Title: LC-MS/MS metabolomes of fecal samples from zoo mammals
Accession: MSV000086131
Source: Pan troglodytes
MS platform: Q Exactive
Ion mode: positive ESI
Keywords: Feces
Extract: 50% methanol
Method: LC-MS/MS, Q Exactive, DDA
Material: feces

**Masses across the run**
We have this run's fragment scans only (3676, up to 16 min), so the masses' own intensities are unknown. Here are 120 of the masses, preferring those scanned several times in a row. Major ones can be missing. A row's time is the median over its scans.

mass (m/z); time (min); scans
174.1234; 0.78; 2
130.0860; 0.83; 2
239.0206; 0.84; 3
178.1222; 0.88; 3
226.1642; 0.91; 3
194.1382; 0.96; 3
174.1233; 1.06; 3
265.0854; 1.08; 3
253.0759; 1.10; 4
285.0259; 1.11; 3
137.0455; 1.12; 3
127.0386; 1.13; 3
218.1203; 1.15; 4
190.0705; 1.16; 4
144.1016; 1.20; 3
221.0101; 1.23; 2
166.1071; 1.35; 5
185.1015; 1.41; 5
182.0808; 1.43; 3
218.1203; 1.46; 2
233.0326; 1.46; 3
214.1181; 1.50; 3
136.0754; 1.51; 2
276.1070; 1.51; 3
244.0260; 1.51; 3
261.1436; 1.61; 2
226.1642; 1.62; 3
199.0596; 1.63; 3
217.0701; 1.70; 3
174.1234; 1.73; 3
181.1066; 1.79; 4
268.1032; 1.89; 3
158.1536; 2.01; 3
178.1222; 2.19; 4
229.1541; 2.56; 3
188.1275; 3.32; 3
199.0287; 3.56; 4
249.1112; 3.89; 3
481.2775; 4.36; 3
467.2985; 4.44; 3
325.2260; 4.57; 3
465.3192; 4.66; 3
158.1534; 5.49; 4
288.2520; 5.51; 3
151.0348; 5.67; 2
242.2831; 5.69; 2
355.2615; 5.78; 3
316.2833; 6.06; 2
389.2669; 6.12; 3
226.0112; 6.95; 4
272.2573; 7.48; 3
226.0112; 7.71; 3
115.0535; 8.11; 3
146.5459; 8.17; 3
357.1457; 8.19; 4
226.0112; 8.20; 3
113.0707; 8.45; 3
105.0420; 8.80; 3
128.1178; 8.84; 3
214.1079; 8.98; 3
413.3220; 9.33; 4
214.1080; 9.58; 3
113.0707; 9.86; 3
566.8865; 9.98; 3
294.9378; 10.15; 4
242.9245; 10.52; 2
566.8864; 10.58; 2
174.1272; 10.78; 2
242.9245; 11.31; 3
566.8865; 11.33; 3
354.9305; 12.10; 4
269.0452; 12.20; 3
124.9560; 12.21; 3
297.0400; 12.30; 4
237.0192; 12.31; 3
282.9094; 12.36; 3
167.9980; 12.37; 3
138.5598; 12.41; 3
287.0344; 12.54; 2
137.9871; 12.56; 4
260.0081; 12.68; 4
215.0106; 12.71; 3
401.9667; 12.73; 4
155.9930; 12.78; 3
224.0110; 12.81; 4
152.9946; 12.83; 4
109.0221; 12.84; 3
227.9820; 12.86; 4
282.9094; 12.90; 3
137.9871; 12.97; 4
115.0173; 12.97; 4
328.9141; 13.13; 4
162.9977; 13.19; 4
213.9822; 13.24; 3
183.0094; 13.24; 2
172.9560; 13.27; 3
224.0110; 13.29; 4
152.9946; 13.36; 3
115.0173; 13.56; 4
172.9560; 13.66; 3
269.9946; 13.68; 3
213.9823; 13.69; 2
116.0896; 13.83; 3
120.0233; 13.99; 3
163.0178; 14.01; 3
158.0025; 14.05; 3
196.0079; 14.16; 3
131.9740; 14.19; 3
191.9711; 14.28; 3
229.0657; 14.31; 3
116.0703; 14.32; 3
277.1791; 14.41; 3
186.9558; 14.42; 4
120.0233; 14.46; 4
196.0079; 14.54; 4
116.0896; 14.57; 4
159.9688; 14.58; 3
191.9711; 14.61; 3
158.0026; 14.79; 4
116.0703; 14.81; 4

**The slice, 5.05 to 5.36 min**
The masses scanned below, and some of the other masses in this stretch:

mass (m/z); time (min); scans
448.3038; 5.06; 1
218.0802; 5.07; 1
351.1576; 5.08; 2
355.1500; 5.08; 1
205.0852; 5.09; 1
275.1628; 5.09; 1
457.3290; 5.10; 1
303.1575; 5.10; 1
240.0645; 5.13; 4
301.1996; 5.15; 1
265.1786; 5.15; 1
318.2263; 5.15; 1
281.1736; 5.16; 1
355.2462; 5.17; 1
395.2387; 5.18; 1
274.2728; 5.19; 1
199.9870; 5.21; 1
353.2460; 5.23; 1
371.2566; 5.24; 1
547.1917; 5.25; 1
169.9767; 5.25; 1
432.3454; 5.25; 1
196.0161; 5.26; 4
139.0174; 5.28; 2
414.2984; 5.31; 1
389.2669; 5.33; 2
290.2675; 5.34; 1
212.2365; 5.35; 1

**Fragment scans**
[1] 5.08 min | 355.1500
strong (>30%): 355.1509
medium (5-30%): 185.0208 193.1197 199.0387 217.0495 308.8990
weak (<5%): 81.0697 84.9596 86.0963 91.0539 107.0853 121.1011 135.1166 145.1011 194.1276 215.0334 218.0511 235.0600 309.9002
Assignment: Tentatively Marmin, CC(=CCOc1ccc2ccc(=O)oc2c1)CCC(O)C(C)(C)O (C19H24O5, [M+Na]+). Class: Coumarins and derivatives.
Possible structures for C19H24O5 [M+Na]+ (probability): Marmin, CC(=CCOc1ccc2ccc(=O)oc2c1)CCC(O)C(C)(C)O: 0.60 | other: 0.40
Fragment ions: m/z 81.0697 C6H9+ | m/z 107.0853 C8H11+ | m/z 121.1011 C9H13+ | m/z 145.1011 C11H13+ | m/z 185.0208 C9H6NaO3+ | m/z 193.1197 C10H18NaO2+ | m/z 199.0387 C12H7O3+ | m/z 215.0334 C12H7O4+ | m/z 217.0495 C12H9O4+ | m/z 355.1509 precursor

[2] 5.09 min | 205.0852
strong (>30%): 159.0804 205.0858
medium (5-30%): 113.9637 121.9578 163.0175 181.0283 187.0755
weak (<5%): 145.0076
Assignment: Ion C12H13O3+, likely [M+H]+ of C12H12O3; structure open.
Possible structures for C12H12O3 [M+H]+ (probability): Cc1ccc2c(CC(=O)O)coc2c1C: 0.15 | other: 0.85
Fragment ions: m/z 159.0804 C11H11O+ | m/z 187.0755 C12H11O2+ | m/z 205.0858 precursor

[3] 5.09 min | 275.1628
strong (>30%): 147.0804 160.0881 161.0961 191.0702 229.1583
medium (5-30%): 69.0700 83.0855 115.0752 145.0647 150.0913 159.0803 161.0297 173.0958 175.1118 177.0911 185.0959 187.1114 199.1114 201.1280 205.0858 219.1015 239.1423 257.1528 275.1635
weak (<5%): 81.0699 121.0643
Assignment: Composition C17H23O3+; not identified further.
Fragment ions: m/z 69.0700 C5H9+ | m/z 83.0855 C6H11+ | m/z 115.0752 C6H11O2+ | m/z 121.0643 C8H9O+ | m/z 145.0647 C10H9O+ | m/z 147.0804 C10H11O+ | m/z 159.0803 C11H11O+ | m/z 160.0881 C11H12O+• | m/z 161.0961 C11H13O+ | m/z 173.0958 C12H13O+ | m/z 175.1118 C12H15O+ | m/z 177.0911 C11H13O2+ | m/z 185.0959 C13H13O+ | m/z 187.1114 C13H15O+ | m/z 191.0702 C11H11O3+ | m/z 199.1114 C14H15O+ | m/z 201.1280 C14H17O+ | m/z 205.0858 C12H13O3+ | m/z 219.1015 C13H15O3+ | m/z 229.1583 C16H21O+ | m/z 239.1423 C17H19O+ | m/z 257.1528 C17H21O2+ | m/z 275.1635 precursor

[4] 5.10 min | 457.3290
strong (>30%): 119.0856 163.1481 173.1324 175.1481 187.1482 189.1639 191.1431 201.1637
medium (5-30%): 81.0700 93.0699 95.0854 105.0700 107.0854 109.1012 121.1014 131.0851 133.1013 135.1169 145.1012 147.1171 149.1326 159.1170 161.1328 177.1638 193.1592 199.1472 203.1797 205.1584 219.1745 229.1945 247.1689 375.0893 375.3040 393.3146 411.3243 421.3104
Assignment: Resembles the [M+H-H2O]+ spectrum of arjunic acid (CC1(C)CCC2(C(=O)O)CCC3(C)C(=CCC4C5(C)CC(O)C(O)C(C)(C)C5CCC43C)C2C1O, m/z 471.3469); the precursor differs by -CH2. 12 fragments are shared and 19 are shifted. Ion formula C29H45O4+. The link is tentative.
Fragment ions: m/z 81.0700 C6H9+ | m/z 93.0699 C7H9+ | m/z 95.0854 C7H11+ | m/z 105.0700 C8H9+ | m/z 107.0854 C8H11+ | m/z 109.1012 C8H13+ | m/z 119.0856 C9H11+ | m/z 121.1014 C9H13+ | m/z 131.0851 C10H11+ | m/z 133.1013 C10H13+ | m/z 135.1169 C10H15+ | m/z 145.1012 C11H13+ | m/z 147.1171 C11H15+ | m/z 149.1326 C11H17+ | m/z 159.1170 C12H15+ | m/z 161.1328 C12H17+ | m/z 163.1481 C12H19+ | m/z 173.1324 C13H17+ | m/z 175.1481 C13H19+ | m/z 177.1638 C13H21+ | m/z 187.1482 C14H19+ | m/z 189.1639 C14H21+ | m/z 191.1431 C13H19O+ | m/z 199.1472 C15H19+ | m/z 201.1637 C15H21+ | m/z 203.1797 C15H23+ | m/z 205.1584 C14H21O+ | m/z 247.1689 C16H23O2+ | m/z 375.3040 C28H39+ | m/z 393.3146 C28H41O+ | m/z 411.3243 C28H43O2+

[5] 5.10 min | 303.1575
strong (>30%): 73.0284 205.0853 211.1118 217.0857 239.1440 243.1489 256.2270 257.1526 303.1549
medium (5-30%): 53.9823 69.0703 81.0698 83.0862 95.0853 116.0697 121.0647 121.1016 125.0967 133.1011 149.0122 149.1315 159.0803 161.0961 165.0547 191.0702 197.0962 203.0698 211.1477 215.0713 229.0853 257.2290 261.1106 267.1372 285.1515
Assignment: Neutral losses: CH2O2 to 257.1526. Small ions: 133.1011 C10H13+, 125.0967 C8H13O+, 121.1016 C9H13+, 121.0647 C8H9O+, 95.0853 C7H11+, 81.0698 C6H9+, 73.0284 C3H5O2+, 69.0703 C5H9+.

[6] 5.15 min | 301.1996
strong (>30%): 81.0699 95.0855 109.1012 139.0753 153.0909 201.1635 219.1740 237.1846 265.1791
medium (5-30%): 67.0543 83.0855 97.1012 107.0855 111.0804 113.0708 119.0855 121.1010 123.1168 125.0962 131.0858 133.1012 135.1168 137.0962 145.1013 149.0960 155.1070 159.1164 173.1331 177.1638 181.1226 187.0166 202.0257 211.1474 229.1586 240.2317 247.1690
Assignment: Ion C16H29O5+, likely [M+H]+ of C16H28O5; structure open.
Possible structures for C16H28O5 [M+H]+ (probability): O=C(O)CCCCCCCC(=O)CCCCCCC(=O)O (in silico): 0.11 | other: 0.89
Fragment ions: m/z 67.0543 C5H7+ | m/z 81.0699 C6H9+ | m/z 83.0855 C6H11+ | m/z 95.0855 C7H11+ | m/z 97.1012 C7H13+ | m/z 107.0855 C8H11+ | m/z 109.1012 C8H13+ | m/z 111.0804 C7H11O+ | m/z 119.0855 C9H11+ | m/z 121.1010 C9H13+ | m/z 123.1168 C9H15+ | m/z 125.0962 C8H13O+ | m/z 131.0858 C10H11+ | m/z 133.1012 C10H13+ | m/z 135.1168 C10H15+ | m/z 137.0962 C9H13O+ | m/z 139.0753 C8H11O2+ | m/z 145.1013 C11H13+ | m/z 149.0960 C10H13O+ | m/z 153.0909 C9H13O2+ | m/z 155.1070 C9H15O2+ | m/z 159.1164 C12H15+ | m/z 173.1331 C13H17+ | m/z 177.1638 C13H21+ | m/z 181.1226 C11H17O2+ | m/z 201.1635 C15H21+ | m/z 211.1474 C16H19+ | m/z 219.1740 C15H23O+ | m/z 229.1586 C16H21O+ | m/z 237.1846 C15H25O2+ | m/z 247.1690 C16H23O2+ | m/z 265.1791 C16H25O3+

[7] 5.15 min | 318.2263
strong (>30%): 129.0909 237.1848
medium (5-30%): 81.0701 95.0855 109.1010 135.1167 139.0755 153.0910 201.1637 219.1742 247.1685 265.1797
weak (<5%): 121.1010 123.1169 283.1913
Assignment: Comes out with scan 6, and together they fit one molecule, C16H28O5, as [M+H]+ there and [M+NH4]+ here. So this ion is probably C16H32NO5+.
Fragment ions: m/z 81.0701 C6H9+ | m/z 95.0855 C7H11+ | m/z 109.1010 C8H13+ | m/z 121.1010 C9H13+ | m/z 123.1169 C9H15+ | m/z 129.0909 C7H13O2+ | m/z 135.1167 C10H15+ | m/z 139.0755 C8H11O2+ | m/z 153.0910 C9H13O2+ | m/z 201.1637 C15H21+ | m/z 219.1742 C15H23O+ | m/z 237.1848 C15H25O2+ | m/z 247.1685 C16H23O2+ | m/z 265.1797 C16H25O3+ | m/z 283.1913 C16H27O4+

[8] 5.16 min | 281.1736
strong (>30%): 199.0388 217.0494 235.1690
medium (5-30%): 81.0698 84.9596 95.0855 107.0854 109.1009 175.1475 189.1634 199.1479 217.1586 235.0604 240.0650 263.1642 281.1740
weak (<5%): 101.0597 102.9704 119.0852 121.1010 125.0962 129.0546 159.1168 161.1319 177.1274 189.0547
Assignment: Tentative composition C16H25O4+. This ion alone may not settle the call. Some main peaks are unassigned, so the spectrum may be mixed.

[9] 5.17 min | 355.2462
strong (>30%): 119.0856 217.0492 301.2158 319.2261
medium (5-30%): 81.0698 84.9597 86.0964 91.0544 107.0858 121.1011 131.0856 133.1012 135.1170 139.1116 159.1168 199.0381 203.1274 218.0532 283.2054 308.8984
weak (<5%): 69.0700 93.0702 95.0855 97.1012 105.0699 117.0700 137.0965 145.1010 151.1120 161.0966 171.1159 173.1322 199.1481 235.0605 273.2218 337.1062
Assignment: Neutral losses: 2 H2O to 319.2261, 3 H2O to 301.2158. Small ions: 159.1168 C12H15+, 139.1116 C9H15O+, 135.1170 C10H15+, 133.1012 C10H13+, 131.0856 C10H11+, 121.1011 C9H13+, 119.0856 C9H11+, 107.0858 C8H11+, 91.0544 C7H7+, 86.0964 C5H12N+, 81.0698 C6H9+.

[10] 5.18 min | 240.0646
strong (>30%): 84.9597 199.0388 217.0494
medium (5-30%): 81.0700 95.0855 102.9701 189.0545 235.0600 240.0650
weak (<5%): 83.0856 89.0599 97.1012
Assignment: Probably not a sample metabolite as such: calcium adduct ion, CaC8H14N3O3+.

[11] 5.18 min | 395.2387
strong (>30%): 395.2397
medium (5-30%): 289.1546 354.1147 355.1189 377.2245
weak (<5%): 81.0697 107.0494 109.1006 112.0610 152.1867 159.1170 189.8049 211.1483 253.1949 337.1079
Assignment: Small ions: 159.1170 C12H15+, 109.1006 C8H13+, 107.0494 C7H7O+, 81.0697 C6H9+.

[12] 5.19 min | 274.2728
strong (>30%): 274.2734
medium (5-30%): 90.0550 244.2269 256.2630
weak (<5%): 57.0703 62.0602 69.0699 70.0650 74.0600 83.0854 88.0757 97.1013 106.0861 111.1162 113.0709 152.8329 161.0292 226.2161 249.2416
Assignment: Ion C16H36NO2+, likely [M+H]+ of C16H35NO2; structure open.
Fragment ions: m/z 57.0703 C4H9+ | m/z 62.0602 C2H8NO+ | m/z 69.0699 C5H9+ | m/z 70.0650 C4H8N+ | m/z 74.0600 C3H8NO+ | m/z 83.0854 C6H11+ | m/z 88.0757 C4H10NO+ | m/z 90.0550 C3H8NO2+ | m/z 97.1013 C7H13+ | m/z 106.0861 C4H12NO2+ | m/z 111.1162 C8H15+ | m/z 226.2161 C14H28NO+ | m/z 244.2269 C14H30NO2+ | m/z 256.2630 C16H34NO+ | m/z 274.2734 precursor

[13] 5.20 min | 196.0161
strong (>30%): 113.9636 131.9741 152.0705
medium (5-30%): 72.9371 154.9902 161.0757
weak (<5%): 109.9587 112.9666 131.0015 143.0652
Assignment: Probably not a sample metabolite as such: iron adduct ion, FeC6H10N3O+.

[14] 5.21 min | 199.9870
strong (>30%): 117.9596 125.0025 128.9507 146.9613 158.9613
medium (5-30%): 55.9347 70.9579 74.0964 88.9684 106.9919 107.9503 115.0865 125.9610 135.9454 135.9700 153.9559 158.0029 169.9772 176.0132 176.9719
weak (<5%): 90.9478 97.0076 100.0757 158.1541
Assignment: Probably not a sample metabolite as such: iron adduct ion, FeC5H8N2O3+.

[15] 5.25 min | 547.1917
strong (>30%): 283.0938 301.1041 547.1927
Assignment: Composition C29H32NaO9+; not identified further.
Fragment ions: m/z 283.0938 C15H16NaO4+ | m/z 301.1041 C15H18NaO5+ | m/z 547.1927 precursor

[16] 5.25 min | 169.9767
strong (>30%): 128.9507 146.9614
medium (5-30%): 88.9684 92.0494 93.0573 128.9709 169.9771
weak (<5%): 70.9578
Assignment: Likely inorganic or metal-containing ion.

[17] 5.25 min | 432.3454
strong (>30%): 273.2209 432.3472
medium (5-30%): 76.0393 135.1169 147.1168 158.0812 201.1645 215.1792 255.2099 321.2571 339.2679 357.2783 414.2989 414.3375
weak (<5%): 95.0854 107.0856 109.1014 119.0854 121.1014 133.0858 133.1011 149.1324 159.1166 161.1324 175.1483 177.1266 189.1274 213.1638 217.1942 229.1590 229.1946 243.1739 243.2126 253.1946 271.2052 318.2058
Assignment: Ion C27H46NO3+, likely [M+H]+ of C27H45NO3; structure open.
Fragment ions: m/z 76.0393 C2H6NO2+ | m/z 95.0854 C7H11+ | m/z 109.1014 C8H13+ | m/z 121.1014 C9H13+ | m/z 133.1011 C10H13+ | m/z 135.1169 C10H15+ | m/z 147.1168 C11H15+ | m/z 149.1324 C11H17+ | m/z 158.0812 C7H12NO3+ | m/z 159.1166 C12H15+ | m/z 161.1324 C12H17+ | m/z 175.1483 C13H19+ | m/z 177.1266 C12H17O+ | m/z 201.1645 C15H21+ | m/z 213.1638 C16H21+ | m/z 215.1792 C16H23+ | m/z 229.1590 C16H21O+ | m/z 229.1946 C17H25+ | m/z 243.1739 C17H23O+ | m/z 255.2099 C19H27+ | m/z 271.2052 C19H27O+ | m/z 273.2209 C19H29O+ | m/z 318.2058 C19H28NO3+ | m/z 321.2571 C24H33+ | m/z 339.2679 C24H35O+ | m/z 357.2783 C24H37O2+ | m/z 414.3375 C27H44NO2+ | m/z 432.3472 precursor

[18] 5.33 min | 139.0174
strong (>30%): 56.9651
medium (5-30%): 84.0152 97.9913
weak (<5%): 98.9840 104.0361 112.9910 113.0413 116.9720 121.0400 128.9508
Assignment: Probably not a sample metabolite as such: calcium adduct ion, CaC4H7N2O+.

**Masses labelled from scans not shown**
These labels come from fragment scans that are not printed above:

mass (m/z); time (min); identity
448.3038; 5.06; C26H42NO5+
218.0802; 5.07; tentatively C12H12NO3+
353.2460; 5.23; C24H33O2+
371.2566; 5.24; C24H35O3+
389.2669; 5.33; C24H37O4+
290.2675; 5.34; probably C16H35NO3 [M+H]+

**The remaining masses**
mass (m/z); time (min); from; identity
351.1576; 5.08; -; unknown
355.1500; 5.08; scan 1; tentatively Marmin, C19H24O5 [M+Na]+
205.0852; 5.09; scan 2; probably C12H12O3 [M+H]+
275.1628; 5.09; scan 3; C17H23O3+
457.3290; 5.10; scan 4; C29H45O4+
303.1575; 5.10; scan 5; unknown
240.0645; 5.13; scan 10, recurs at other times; probably a calcium adduct ion (perhaps background, or a peak's tail)
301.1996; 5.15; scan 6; probably C16H28O5 [M+H]+
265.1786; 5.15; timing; probably [M+H-2H2O]+ of the molecule that gives 301.1996 (C16H28O5)
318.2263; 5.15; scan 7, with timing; probably [M+NH4]+ of the molecule that gives 301.1996 (C16H28O5)
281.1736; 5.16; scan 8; tentatively C16H25O4+ (the spectrum may be mixed)
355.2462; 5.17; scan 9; unknown
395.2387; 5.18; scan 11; unknown
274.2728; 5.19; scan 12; probably C16H35NO2 [M+H]+
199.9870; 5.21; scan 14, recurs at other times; probably an iron adduct ion (perhaps background, or a peak's tail)
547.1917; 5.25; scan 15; C29H32NaO9+
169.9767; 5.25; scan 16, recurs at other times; probably an inorganic or metal-containing ion (perhaps background, or a peak's tail)
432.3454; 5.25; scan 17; probably C27H45NO3 [M+H]+
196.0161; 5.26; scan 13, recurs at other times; probably an iron adduct ion (perhaps background, or a peak's tail)
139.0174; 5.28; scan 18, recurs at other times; probably a calcium adduct ion (perhaps background, or a peak's tail)
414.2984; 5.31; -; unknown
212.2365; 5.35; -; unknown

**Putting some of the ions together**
- At 5.15 min, 3 masses probably come from one molecule, C16H28O5: 301.1996 [M+H]+, 318.2263 [M+NH4]+ and 265.1786 [M+H-2H2O]+.